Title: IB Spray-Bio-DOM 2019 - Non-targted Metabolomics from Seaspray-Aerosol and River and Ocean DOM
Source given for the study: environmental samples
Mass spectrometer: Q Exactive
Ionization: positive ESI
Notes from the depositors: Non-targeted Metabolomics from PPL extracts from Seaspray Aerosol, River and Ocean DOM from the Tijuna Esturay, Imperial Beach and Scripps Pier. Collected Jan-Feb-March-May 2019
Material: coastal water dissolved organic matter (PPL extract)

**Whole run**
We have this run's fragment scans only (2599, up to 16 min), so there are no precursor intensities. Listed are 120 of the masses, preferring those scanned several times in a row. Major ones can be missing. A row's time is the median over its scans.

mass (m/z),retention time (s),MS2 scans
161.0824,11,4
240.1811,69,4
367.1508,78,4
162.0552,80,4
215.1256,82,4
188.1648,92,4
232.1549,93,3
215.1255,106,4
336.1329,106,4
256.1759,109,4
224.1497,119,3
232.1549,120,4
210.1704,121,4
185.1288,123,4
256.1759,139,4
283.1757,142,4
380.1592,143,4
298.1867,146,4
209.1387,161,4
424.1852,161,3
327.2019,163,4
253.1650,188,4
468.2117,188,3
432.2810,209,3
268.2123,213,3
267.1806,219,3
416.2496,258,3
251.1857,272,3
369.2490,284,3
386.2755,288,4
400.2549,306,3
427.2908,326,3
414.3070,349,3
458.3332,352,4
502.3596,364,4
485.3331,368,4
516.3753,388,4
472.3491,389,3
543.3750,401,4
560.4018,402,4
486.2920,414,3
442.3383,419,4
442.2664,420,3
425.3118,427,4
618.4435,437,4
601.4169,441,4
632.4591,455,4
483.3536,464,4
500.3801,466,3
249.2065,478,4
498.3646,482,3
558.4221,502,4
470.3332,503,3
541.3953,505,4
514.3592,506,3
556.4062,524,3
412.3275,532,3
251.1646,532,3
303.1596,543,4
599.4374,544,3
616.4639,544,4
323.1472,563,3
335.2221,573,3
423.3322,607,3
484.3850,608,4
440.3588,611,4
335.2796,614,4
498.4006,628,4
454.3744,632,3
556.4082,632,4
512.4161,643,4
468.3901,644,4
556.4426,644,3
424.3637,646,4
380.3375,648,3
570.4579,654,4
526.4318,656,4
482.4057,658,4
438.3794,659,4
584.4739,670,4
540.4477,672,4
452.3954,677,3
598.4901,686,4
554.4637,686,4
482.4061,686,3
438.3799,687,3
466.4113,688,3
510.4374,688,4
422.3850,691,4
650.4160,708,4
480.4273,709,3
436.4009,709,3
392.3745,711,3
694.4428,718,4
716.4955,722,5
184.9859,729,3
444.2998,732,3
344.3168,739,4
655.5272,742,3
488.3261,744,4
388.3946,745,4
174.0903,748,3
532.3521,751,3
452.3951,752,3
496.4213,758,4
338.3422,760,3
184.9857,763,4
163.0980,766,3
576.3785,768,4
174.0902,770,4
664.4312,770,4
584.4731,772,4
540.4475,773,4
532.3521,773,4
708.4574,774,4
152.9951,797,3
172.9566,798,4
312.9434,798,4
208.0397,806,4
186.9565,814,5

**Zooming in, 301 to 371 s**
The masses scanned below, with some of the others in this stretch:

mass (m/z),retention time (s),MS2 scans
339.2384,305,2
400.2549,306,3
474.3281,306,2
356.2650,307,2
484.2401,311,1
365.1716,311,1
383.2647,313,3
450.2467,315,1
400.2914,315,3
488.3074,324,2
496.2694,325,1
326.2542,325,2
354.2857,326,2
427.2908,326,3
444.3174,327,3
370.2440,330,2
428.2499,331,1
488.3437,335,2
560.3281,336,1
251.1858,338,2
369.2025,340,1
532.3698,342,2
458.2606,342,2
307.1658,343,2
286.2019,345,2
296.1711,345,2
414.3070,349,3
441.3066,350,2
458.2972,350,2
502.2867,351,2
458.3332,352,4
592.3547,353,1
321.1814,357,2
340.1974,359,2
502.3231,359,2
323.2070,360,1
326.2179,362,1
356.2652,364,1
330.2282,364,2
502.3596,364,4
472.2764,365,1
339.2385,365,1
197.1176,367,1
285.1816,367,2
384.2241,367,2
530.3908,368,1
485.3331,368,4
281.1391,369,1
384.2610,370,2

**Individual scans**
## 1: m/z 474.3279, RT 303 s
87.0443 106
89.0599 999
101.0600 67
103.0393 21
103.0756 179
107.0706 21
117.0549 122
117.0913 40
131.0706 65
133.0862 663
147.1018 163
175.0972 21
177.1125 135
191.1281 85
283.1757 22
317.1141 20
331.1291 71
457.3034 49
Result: Likely formula C21H44O10 ([M+NH4]+, ion C21H48NO10+). Confidence 0.96. Class: Organooxygen compounds.
Ranked candidates for C21H44O10 [M+NH4]+: 0.12 CCOCCOCCOCCOCCOCCOCCOCCOCCOCCOC | 0.88 other
Annotated peaks: 191.1281 = C9H19O4+ | 177.1125 = C8H17O4+ | 147.1018 = C7H15O3+ | 131.0706 = C6H11O3+ | 117.0549 = C5H9O3+ | 103.0756 = C5H11O2+ | 101.0600 = C5H9O2+ | 89.0599 = C4H9O2+ | 87.0443 = C4H7O2+

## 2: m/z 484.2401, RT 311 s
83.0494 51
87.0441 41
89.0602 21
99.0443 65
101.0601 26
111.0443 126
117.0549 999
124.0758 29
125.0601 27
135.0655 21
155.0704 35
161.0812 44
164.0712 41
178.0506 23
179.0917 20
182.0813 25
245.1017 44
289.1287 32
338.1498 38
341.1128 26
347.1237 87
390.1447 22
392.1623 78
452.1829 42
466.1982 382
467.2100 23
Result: Likely formula C20H34O12 ([M+NH4]+, ion C20H38NO12+). Confidence 0.96. Class: Carboxylic acids and derivatives.
Annotated peaks: 245.1017 = C11H17O6+ | 164.0712 = C9H10NO2+ | 161.0812 = C7H13O4+ | 117.0549 = C5H9O3+ | 111.0443 = C6H7O2+ | 99.0443 = C5H7O2+ | 87.0441 = C4H7O2+ | 83.0494 = C5H7O+

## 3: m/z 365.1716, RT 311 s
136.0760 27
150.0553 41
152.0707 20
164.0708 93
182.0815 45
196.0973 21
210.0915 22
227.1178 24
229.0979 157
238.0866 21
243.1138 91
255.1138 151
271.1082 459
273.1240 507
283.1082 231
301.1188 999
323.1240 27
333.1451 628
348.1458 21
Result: Likely formula C18H24N2O6 ([M+H]+, ion C18H25N2O6+). Confidence 0.95.
Annotated peaks: 333.1451 = C17H21N2O5+ | 301.1188 = C16H17N2O4+ | 283.1082 = C16H15N2O3+ | 273.1240 = C15H17N2O3+ | 271.1082 = C15H15N2O3+ | 255.1138 = C15H15N2O2+ | 243.1138 = C14H15N2O2+ | 229.0979 = C13H13N2O2+ | 182.0815 = C9H12NO3+ | 164.0708 = C9H10NO2+ | 150.0553 = C8H8NO2+

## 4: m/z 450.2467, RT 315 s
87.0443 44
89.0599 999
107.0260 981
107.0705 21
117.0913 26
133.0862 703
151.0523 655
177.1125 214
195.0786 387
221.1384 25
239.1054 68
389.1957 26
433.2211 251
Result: Likely OCCOCCOCCOCCOCCOCCOCCOCCOCCCl (C18H37ClO9, [M+NH4]+). Confidence 0.77. Class: Organooxygen compounds.
Ranked candidates for C18H37ClO9 [M+NH4]+: 0.77 OCCOCCOCCOCCOCCOCCOCCOCCOCCCl | 0.23 other
Annotated peaks: 433.2211 = C18H38ClO9+ | 239.1054 = C10H20ClO4+ from *CCOCCOCCOCCOCCCl | 195.0786 = C8H16ClO3+ from *CCOCCOCCOCCCl | 177.1125 = C8H17O4+ from *CCOCCOCCOCCO | 151.0523 = C6H12ClO2+ from *CCOCCOCCCl | 107.0260 = C4H8ClO+ from *CCOCCCl | 89.0599 = C4H9O2+ from *CCOCCO | 87.0443 = C4H7O2+

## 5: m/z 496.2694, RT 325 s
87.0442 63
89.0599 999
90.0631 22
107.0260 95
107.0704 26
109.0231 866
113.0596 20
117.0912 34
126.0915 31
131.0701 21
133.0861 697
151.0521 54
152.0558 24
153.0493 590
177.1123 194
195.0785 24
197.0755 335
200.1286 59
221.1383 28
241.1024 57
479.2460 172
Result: Low-mass fragments fit 89.0599 C4H9O2+, 87.0442 C4H7O2+.

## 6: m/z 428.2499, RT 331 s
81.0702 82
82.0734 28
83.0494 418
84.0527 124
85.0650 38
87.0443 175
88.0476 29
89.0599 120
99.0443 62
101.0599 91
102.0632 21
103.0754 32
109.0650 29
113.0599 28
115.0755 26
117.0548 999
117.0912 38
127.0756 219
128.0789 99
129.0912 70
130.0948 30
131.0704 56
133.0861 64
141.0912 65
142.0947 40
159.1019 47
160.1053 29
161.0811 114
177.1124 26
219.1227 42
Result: Likely formula C18H34O10 ([M+NH4]+, ion C18H38NO10+). This scan alone may not settle the call. Confidence 0.78.
Ranked candidates for C18H34O10 [M+NH4]+: 0.17 CCOC(=O)COCCOCCOCCOCCOCCOCC(=O)OCC | 0.06 COC(=O)CCOCCOCCOCCOCCOCCOCCC(=O)OC | 0.05 O=CCOCCOCCOCCOCCOCCOCCOCCOCC=O | 0.72 other
Annotated peaks: 219.1227 = C10H19O5+ | 161.0811 = C7H13O4+ | 159.1019 = C8H15O3+ | 141.0912 = C8H13O2+ | 131.0704 = C6H11O3+ | 129.0912 = C7H13O2+ | 127.0756 = C7H11O2+ | 117.0548 = C5H9O3+ | 101.0599 = C5H9O2+ | 99.0443 = C5H7O2+ | 89.0599 = C4H9O2+ | 87.0443 = C4H7O2+ | 83.0494 = C5H7O+ | 81.0702 = C6H9+

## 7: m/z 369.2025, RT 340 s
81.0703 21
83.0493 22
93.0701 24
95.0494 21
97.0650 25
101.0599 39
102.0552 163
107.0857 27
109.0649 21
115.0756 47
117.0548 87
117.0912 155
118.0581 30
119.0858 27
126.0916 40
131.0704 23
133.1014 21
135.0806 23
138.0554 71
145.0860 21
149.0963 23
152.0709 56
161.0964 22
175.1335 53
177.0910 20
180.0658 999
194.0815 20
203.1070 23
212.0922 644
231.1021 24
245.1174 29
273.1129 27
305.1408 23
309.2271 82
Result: Tentative formulas, best first: C18H29N2O6+ 0.55. If right, neutral C18H28N2O6, [M+H]+. If C18H29N2O6+: peaks explained: 212.0922 C10H14NO4+, 180.0658 C9H10NO3+, 175.1335 C9H19O3+, 152.0709 C8H10NO2+, 138.0554 C7H8NO2+, 117.0912 C6H13O2+, 117.0548 C5H9O3+, 115.0756 C6H11O2+, 102.0552 C4H8NO2+.

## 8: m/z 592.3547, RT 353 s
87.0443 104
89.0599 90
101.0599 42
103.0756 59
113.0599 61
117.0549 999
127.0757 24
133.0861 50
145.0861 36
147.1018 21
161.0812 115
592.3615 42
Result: Likely COC(=O)COCCOCCOCCOCCOCCOCCOCCOCCOCCOCCOCCO (C25H50O14, [M+NH4]+). Confidence 0.72. Class: Carboxylic acids and derivatives.
Ranked candidates for C25H50O14 [M+NH4]+: 0.72 COC(=O)COCCOCCOCCOCCOCCOCCOCCOCCOCCOCCOCCO | 0.28 other
Annotated peaks: 592.3615 = C25H54NO14+ precursor | 161.0812 = C7H13O4+ | 117.0549 = C5H9O3+ | 113.0599 = C6H9O2+ | 103.0756 = C5H11O2+ | 101.0599 = C5H9O2+ | 89.0599 = C4H9O2+ from *CCOCCO | 87.0443 = C4H7O2+

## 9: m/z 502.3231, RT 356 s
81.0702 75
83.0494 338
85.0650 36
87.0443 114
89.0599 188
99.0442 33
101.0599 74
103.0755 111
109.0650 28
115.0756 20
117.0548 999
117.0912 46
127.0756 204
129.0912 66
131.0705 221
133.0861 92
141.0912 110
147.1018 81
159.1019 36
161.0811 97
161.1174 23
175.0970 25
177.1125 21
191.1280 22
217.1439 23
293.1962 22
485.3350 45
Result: Likely formula C22H44O11 ([M+NH4]+, ion C22H48NO11+). This scan alone may not settle the call. Confidence 0.92.
Ranked candidates for C22H44O11 [M+NH4]+: 0.21 COC(=O)COCCOCCOCCOCCOCCOCCOCCOCCOC(C)C | 0.16 CCOCCOCCOCCOCCOCCOCCOCCOCCOCCC(=O)OC | 0.08 CCOC(=O)CCOCCOCCOCCOCCOCCOCCOCCOCCOC | 0.55 other
Annotated peaks: 161.0811 = C7H13O4+ | 147.1018 = C7H15O3+ | 141.0912 = C8H13O2+ | 131.0705 = C6H11O3+ | 129.0912 = C7H13O2+ | 127.0756 = C7H11O2+ | 117.0912 = C6H13O2+ | 117.0548 = C5H9O3+ | 103.0755 = C5H11O2+ | 101.0599 = C5H9O2+ | 89.0599 = C4H9O2+ | 87.0443 = C4H7O2+ | 83.0494 = C5H7O+ | 81.0702 = C6H9+

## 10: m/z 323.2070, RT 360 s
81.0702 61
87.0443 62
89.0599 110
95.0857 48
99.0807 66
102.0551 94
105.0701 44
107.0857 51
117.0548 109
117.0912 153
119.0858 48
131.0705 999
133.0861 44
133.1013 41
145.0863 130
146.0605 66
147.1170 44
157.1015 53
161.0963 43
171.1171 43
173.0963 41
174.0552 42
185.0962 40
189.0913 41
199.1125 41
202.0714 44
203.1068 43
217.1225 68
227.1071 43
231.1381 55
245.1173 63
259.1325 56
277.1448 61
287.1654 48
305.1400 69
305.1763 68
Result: The ion is C15H31O7+. Another ion of the same compound would help confirm this. Confidence 0.93.
Annotated peaks: 173.0963 = C12H13O+ | 171.1171 = C13H15+ | 161.0963 = C11H13O+ | 157.1015 = C12H13+ | 147.1170 = C11H15+ | 145.0863 = C7H13O3+ | 131.0705 = C6H11O3+ | 119.0858 = C9H11+ | 117.0912 = C6H13O2+ | 117.0548 = C5H9O3+ | 107.0857 = C8H11+ | 105.0701 = C8H9+ | 99.0807 = C6H11O+ | 95.0857 = C7H11+ | 89.0599 = C4H9O2+ | 87.0443 = C4H7O2+ | 81.0702 = C6H9+

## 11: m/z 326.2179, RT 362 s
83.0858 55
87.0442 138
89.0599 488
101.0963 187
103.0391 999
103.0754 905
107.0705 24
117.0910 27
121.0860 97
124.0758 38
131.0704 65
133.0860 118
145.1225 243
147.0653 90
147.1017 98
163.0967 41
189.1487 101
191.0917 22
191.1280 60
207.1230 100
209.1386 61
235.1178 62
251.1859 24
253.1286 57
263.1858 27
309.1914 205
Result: Likely formula C14H28O7 ([M+NH4]+, ion C14H32NO7+). Confidence 0.99.
Ranked candidates for C14H28O7 [M+NH4]+: 0.46 2-[2-[2-[2-(2-butoxyethoxy)ethoxy]ethoxy]ethoxy]acetic acid, CCCCOCCOCCOCCOCCOCC(=O)O | 0.54 other
Annotated peaks: 309.1914 = C14H29O7+ | 253.1286 = C10H21O7+ | 209.1386 = C9H21O5+ | 207.1230 = C9H19O5+ | 191.1280 = C9H19O4+ | 189.1487 = C10H21O3+ | 163.0967 = C7H15O4+ | 147.1017 = C7H15O3+ | 147.0653 = C6H11O4+ | 145.1225 = C8H17O2+ | 131.0704 = C6H11O3+ | 121.0860 = C5H13O3+ | 103.0754 = C5H11O2+ | 103.0391 = C4H7O3+ | 101.0963 = C6H13O+ | 89.0599 = C4H9O2+ | 87.0442 = C4H7O2+ | 83.0858 = C6H11+

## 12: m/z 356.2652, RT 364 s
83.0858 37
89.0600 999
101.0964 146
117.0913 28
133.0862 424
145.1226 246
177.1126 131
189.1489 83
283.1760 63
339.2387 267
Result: Likely CCCCOCCOCCOCCOCCOCCOCCO (C16H34O7, [M+NH4]+). Confidence 0.70.
Ranked candidates for C16H34O7 [M+NH4]+: 0.70 CCCCOCCOCCOCCOCCOCCOCCO | 0.03 CC(C)COCCOCCOCCOCCOCCOCCO | 0.27 other
Annotated peaks: 339.2387 = C16H35O7+ | 283.1760 = C12H27O7+ from *OCCOCCOCCOCCOCCOCCO | 189.1489 = C10H21O3+ from *CCOCCOCCOCCCC | 177.1126 = C8H17O4+ from *CCOCCOCCOCCO | 145.1226 = C8H17O2+ from *CCOCCOCCCC | 101.0964 = C6H13O+ from *CCOCCCC | 89.0600 = C4H9O2+ from *CCOCCO

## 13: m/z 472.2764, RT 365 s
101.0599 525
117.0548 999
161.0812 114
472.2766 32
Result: Likely formula C20H38O11 ([M+NH4]+, ion C20H42NO11+). Confidence 0.93.
Ranked candidates for C20H38O11 [M+NH4]+: 0.12 CCOC(=O)CCOCCOCCOCCOCCOCCOCCOCC(=O)OC | 0.05 COC(=O)COCCOCCOCCOCCOCCOCCOCCOCC(C)=O (in silico) | 0.03 COC(=O)CCCOCCOCCOCCOCCOCCOCCOCC(=O)OC (in silico) | 0.80 other
Annotated peaks: 472.2766 = C20H42NO11+ precursor | 161.0812 = C7H13O4+ | 117.0548 = C5H9O3+ | 101.0599 = C5H9O2+

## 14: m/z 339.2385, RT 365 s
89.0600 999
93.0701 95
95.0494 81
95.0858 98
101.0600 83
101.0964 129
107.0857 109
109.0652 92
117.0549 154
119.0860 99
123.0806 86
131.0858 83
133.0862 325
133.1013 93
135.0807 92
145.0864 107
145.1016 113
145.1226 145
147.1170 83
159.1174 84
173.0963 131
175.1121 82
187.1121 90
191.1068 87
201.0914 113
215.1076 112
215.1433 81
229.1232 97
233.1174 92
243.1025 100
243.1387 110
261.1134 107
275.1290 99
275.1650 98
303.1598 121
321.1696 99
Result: Comes out with scan 12, and together they fit one molecule, C16H34O7, as [M+NH4]+ there and [M+H]+ here. That would make the ion C16H35O7+.
Ranked candidates for C16H34O7 [M+H]+: 0.20 CCCCOCCOCCOCCOCCOCCOCCO | 0.80 other
Annotated peaks: 175.1121 = C12H15O+ | 173.0963 = C12H13O+ | 159.1174 = C12H15+ | 147.1170 = C11H15+ | 145.1226 = C8H17O2+ | 145.1016 = C11H13+ | 145.0864 = C7H13O3+ | 135.0807 = C9H11O+ | 131.0858 = C10H11+ | 123.0806 = C8H11O+ | 119.0860 = C9H11+ | 117.0549 = C5H9O3+ | 109.0652 = C7H9O+ | 107.0857 = C8H11+ | 101.0964 = C6H13O+ | 101.0600 = C5H9O2+ | 95.0858 = C7H11+ | 95.0494 = C6H7O+ | 93.0701 = C7H9+ | 89.0600 = C4H9O2+

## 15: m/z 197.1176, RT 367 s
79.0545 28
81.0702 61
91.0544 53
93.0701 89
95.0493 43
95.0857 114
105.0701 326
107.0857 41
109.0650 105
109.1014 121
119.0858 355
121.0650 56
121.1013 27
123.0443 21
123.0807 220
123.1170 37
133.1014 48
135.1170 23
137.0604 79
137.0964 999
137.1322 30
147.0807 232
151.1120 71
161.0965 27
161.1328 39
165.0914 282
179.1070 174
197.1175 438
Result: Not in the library, but it fragments like Methyl jasmonate (CCC=CCC1C(=O)CCC1CC(=O)OC) offset by -28.0313 = -C2H4. Likely C11H16O3, observed as [M+H]+. The link is tentative.
Annotated peaks: 197.1175 = C11H17O3+ precursor | 179.1070 = C11H15O2+ | 165.0914 = C10H13O2+ | 161.0965 = C11H13O+ | 151.1120 = C10H15O+ | 147.0807 = C10H11O+ | 137.0964 = C9H13O+ | 137.0604 = C8H9O2+ | 123.1170 = C9H15+ | 123.0807 = C8H11O+ | 123.0443 = C7H7O2+ | 121.1013 = C9H13+ | 121.0650 = C8H9O+ | 119.0858 = C9H11+ | 109.1014 = C8H13+ | 109.0650 = C7H9O+ | 107.0857 = C8H11+ | 105.0701 = C8H9+ | 95.0857 = C7H11+ | 95.0493 = C6H7O+ | 93.0701 = C7H9+ | 91.0544 = C7H7+ | 81.0702 = C6H9+ | 79.0545 = C6H7+

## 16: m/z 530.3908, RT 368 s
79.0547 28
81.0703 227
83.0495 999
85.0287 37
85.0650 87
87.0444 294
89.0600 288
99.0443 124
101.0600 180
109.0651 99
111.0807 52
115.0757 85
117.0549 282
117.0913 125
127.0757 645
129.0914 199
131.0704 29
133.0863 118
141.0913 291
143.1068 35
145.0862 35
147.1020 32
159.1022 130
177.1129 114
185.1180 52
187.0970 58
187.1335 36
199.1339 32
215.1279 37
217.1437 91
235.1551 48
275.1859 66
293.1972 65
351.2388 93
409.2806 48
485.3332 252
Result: Likely formula C25H52O10 ([M+NH4]+, ion C25H56NO10+). Confidence 0.78.
Annotated peaks: 485.3332 = C23H49O10+ | 275.1859 = C14H27O5+ | 235.1551 = C11H23O5+ | 217.1437 = C11H21O4+ | 187.0970 = C9H15O4+ | 185.1180 = C10H17O3+ | 177.1129 = C8H17O4+ | 159.1022 = C8H15O3+ | 141.0913 = C8H13O2+ | 129.0914 = C7H13O2+ | 127.0757 = C7H11O2+ | 117.0913 = C6H13O2+ | 117.0549 = C5H9O3+ | 115.0757 = C6H11O2+ | 111.0807 = C7H11O+ | 109.0651 = C7H9O+ | 101.0600 = C5H9O2+ | 99.0443 = C5H7O2+ | 89.0600 = C4H9O2+ | 87.0444 = C4H7O2+ | 85.0650 = C5H9O+ | 83.0495 = C5H7O+ | 81.0703 = C6H9+

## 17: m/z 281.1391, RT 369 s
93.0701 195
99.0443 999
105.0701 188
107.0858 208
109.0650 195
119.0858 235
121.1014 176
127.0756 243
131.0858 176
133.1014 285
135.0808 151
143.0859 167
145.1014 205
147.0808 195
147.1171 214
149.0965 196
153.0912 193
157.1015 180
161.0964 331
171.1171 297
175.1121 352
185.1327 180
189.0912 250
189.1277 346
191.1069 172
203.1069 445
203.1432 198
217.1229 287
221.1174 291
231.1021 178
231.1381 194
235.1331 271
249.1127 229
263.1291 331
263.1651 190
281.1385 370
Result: The ion is C15H21O5+. Confidence 1.00.
Annotated peaks: 281.1385 = C15H21O5+ precursor | 263.1291 = C15H19O4+ | 249.1127 = C14H17O4+ | 235.1331 = C14H19O3+ | 231.1021 = C14H15O3+ | 221.1174 = C13H17O3+ | 217.1229 = C14H17O2+ | 203.1432 = C14H19O+ | 203.1069 = C13H15O2+ | 191.1069 = C12H15O2+ | 189.1277 = C13H17O+ | 189.0912 = C12H13O2+ | 185.1327 = C14H17+ | 175.1121 = C12H15O+ | 171.1171 = C13H15+ | 161.0964 = C11H13O+ | 157.1015 = C12H13+ | 153.0912 = C9H13O2+ | 149.0965 = C10H13O+ | 147.1171 = C11H15+ | 147.0808 = C10H11O+ | 145.1014 = C11H13+ | 143.0859 = C11H11+ | 135.0808 = C9H11O+ | 131.0858 = C10H11+ | 127.0756 = C7H11O2+ | 121.1014 = C9H13+ | 119.0858 = C9H11+ | 109.0650 = C7H9O+ | 107.0858 = C8H11+ | 105.0701 = C8H9+ | 99.0443 = C5H7O2+ | 93.0701 = C7H9+

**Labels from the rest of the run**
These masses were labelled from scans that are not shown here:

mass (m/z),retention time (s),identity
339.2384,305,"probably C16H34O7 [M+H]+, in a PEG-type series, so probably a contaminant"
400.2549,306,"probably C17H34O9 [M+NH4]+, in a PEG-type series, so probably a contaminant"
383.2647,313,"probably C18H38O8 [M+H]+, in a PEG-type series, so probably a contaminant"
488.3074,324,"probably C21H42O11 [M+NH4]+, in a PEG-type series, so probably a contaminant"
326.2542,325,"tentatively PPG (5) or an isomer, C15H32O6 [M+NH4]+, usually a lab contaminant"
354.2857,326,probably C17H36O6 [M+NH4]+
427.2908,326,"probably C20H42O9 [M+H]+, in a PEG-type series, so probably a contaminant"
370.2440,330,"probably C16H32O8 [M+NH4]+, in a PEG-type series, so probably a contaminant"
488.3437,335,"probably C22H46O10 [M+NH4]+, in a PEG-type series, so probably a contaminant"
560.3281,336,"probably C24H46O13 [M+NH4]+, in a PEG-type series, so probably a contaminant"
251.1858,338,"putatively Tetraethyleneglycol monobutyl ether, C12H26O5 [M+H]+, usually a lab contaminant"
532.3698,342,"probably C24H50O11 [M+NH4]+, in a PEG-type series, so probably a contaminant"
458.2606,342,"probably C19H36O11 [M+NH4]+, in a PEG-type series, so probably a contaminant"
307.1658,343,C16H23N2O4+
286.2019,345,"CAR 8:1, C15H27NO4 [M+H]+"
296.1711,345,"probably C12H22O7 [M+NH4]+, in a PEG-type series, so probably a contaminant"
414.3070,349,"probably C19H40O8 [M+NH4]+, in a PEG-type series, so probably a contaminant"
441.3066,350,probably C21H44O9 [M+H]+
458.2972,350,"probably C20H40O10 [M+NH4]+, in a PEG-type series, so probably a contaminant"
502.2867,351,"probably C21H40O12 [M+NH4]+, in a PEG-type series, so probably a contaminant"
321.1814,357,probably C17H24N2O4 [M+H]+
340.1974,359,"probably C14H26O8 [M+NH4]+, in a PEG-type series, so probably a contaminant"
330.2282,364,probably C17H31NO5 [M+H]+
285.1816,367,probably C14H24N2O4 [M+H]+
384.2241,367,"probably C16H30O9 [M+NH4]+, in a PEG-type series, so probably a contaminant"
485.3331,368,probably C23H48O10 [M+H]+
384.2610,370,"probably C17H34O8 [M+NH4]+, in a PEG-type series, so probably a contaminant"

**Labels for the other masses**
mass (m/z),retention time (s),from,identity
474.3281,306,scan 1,"probably C21H44O10 [M+NH4]+, in a PEG-type series, so probably a contaminant"
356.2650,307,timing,"probably [M+NH4]+ of the molecule that gives 339.2384 (C16H34O7), in a PEG-type series, so probably a contaminant"
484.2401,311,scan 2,probably C20H34O12 [M+NH4]+
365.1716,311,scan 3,probably C18H24N2O6 [M+H]+
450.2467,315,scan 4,"likely OCCOCCOCCOCCOCCOCCOCCOCCOCCCl, C18H37ClO9 [M+NH4]+, usually a lab contaminant"
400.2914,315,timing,"probably [M+NH4]+ of the molecule that gives 383.2647 (C18H38O8), in a PEG-type series, so probably a contaminant"
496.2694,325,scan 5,no label
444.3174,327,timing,"probably [M+NH4]+ of the molecule that gives 427.2908 (C20H42O9), in a PEG-type series, so probably a contaminant"
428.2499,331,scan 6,"probably C18H34O10 [M+NH4]+, in a PEG-type series, so probably a contaminant"
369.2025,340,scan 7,no label
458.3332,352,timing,probably [M+NH4]+ of the molecule that gives 441.3066 (C21H44O9)
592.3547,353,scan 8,"likely COC(=O)COCCOCCOCCOCCOCCOCCOCCOCCOCCOCCOCCO, C25H50O14 [M+NH4]+, usually a lab contaminant"
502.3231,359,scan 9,"probably C22H44O11 [M+NH4]+, in a PEG-type series, so probably a contaminant"
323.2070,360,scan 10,probably C15H31O7+
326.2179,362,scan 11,"probably C14H28O7 [M+NH4]+, in a PEG-type series, so probably a contaminant"
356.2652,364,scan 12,"likely CCCCOCCOCCOCCOCCOCCOCCO, C16H34O7 [M+NH4]+, usually a lab contaminant"
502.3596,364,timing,probably [M+NH4]+ of the molecule that gives 485.3331 (C23H48O10)
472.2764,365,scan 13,"probably C20H38O11 [M+NH4]+, in a PEG-type series, so probably a contaminant"
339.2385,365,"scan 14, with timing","probably [M+H]+ of the molecule that gives 356.2652 (likely CCCCOCCOCCOCCOCCOCCOCCO), usually a lab contaminant"
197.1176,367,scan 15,probably C11H16O3 [M+H]+
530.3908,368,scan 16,probably C25H52O10 [M+NH4]+
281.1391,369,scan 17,C15H21O5+

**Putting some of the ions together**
- At 305 s, 2 masses probably come from one molecule, C16H34O7, in a PEG-type series, so probably a contaminant: 339.2384 [M+H]+ and 356.2650 [M+NH4]+.
- At 313 s, 2 masses probably come from one molecule, C18H38O8, in a PEG-type series, so probably a contaminant: 383.2647 [M+H]+ and 400.2914 [M+NH4]+.
- At 326 s, 2 masses probably come from one molecule, C20H42O9, in a PEG-type series, so probably a contaminant: 427.2908 [M+H]+ and 444.3174 [M+NH4]+.
- At 350 s, 2 masses probably come from one molecule, C21H44O9: 441.3066 [M+H]+ and 458.3332 [M+NH4]+.
- At 364 s, 2 masses probably come from one molecule, likely CCCCOCCOCCOCCOCCOCCOCCO (C16H34O7), usually a lab contaminant: 356.2652 [M+NH4]+ and 339.2385 [M+H]+.
- At 368 s, 2 masses probably come from one molecule, C23H48O10: 485.3331 [M+H]+ and 502.3596 [M+NH4]+.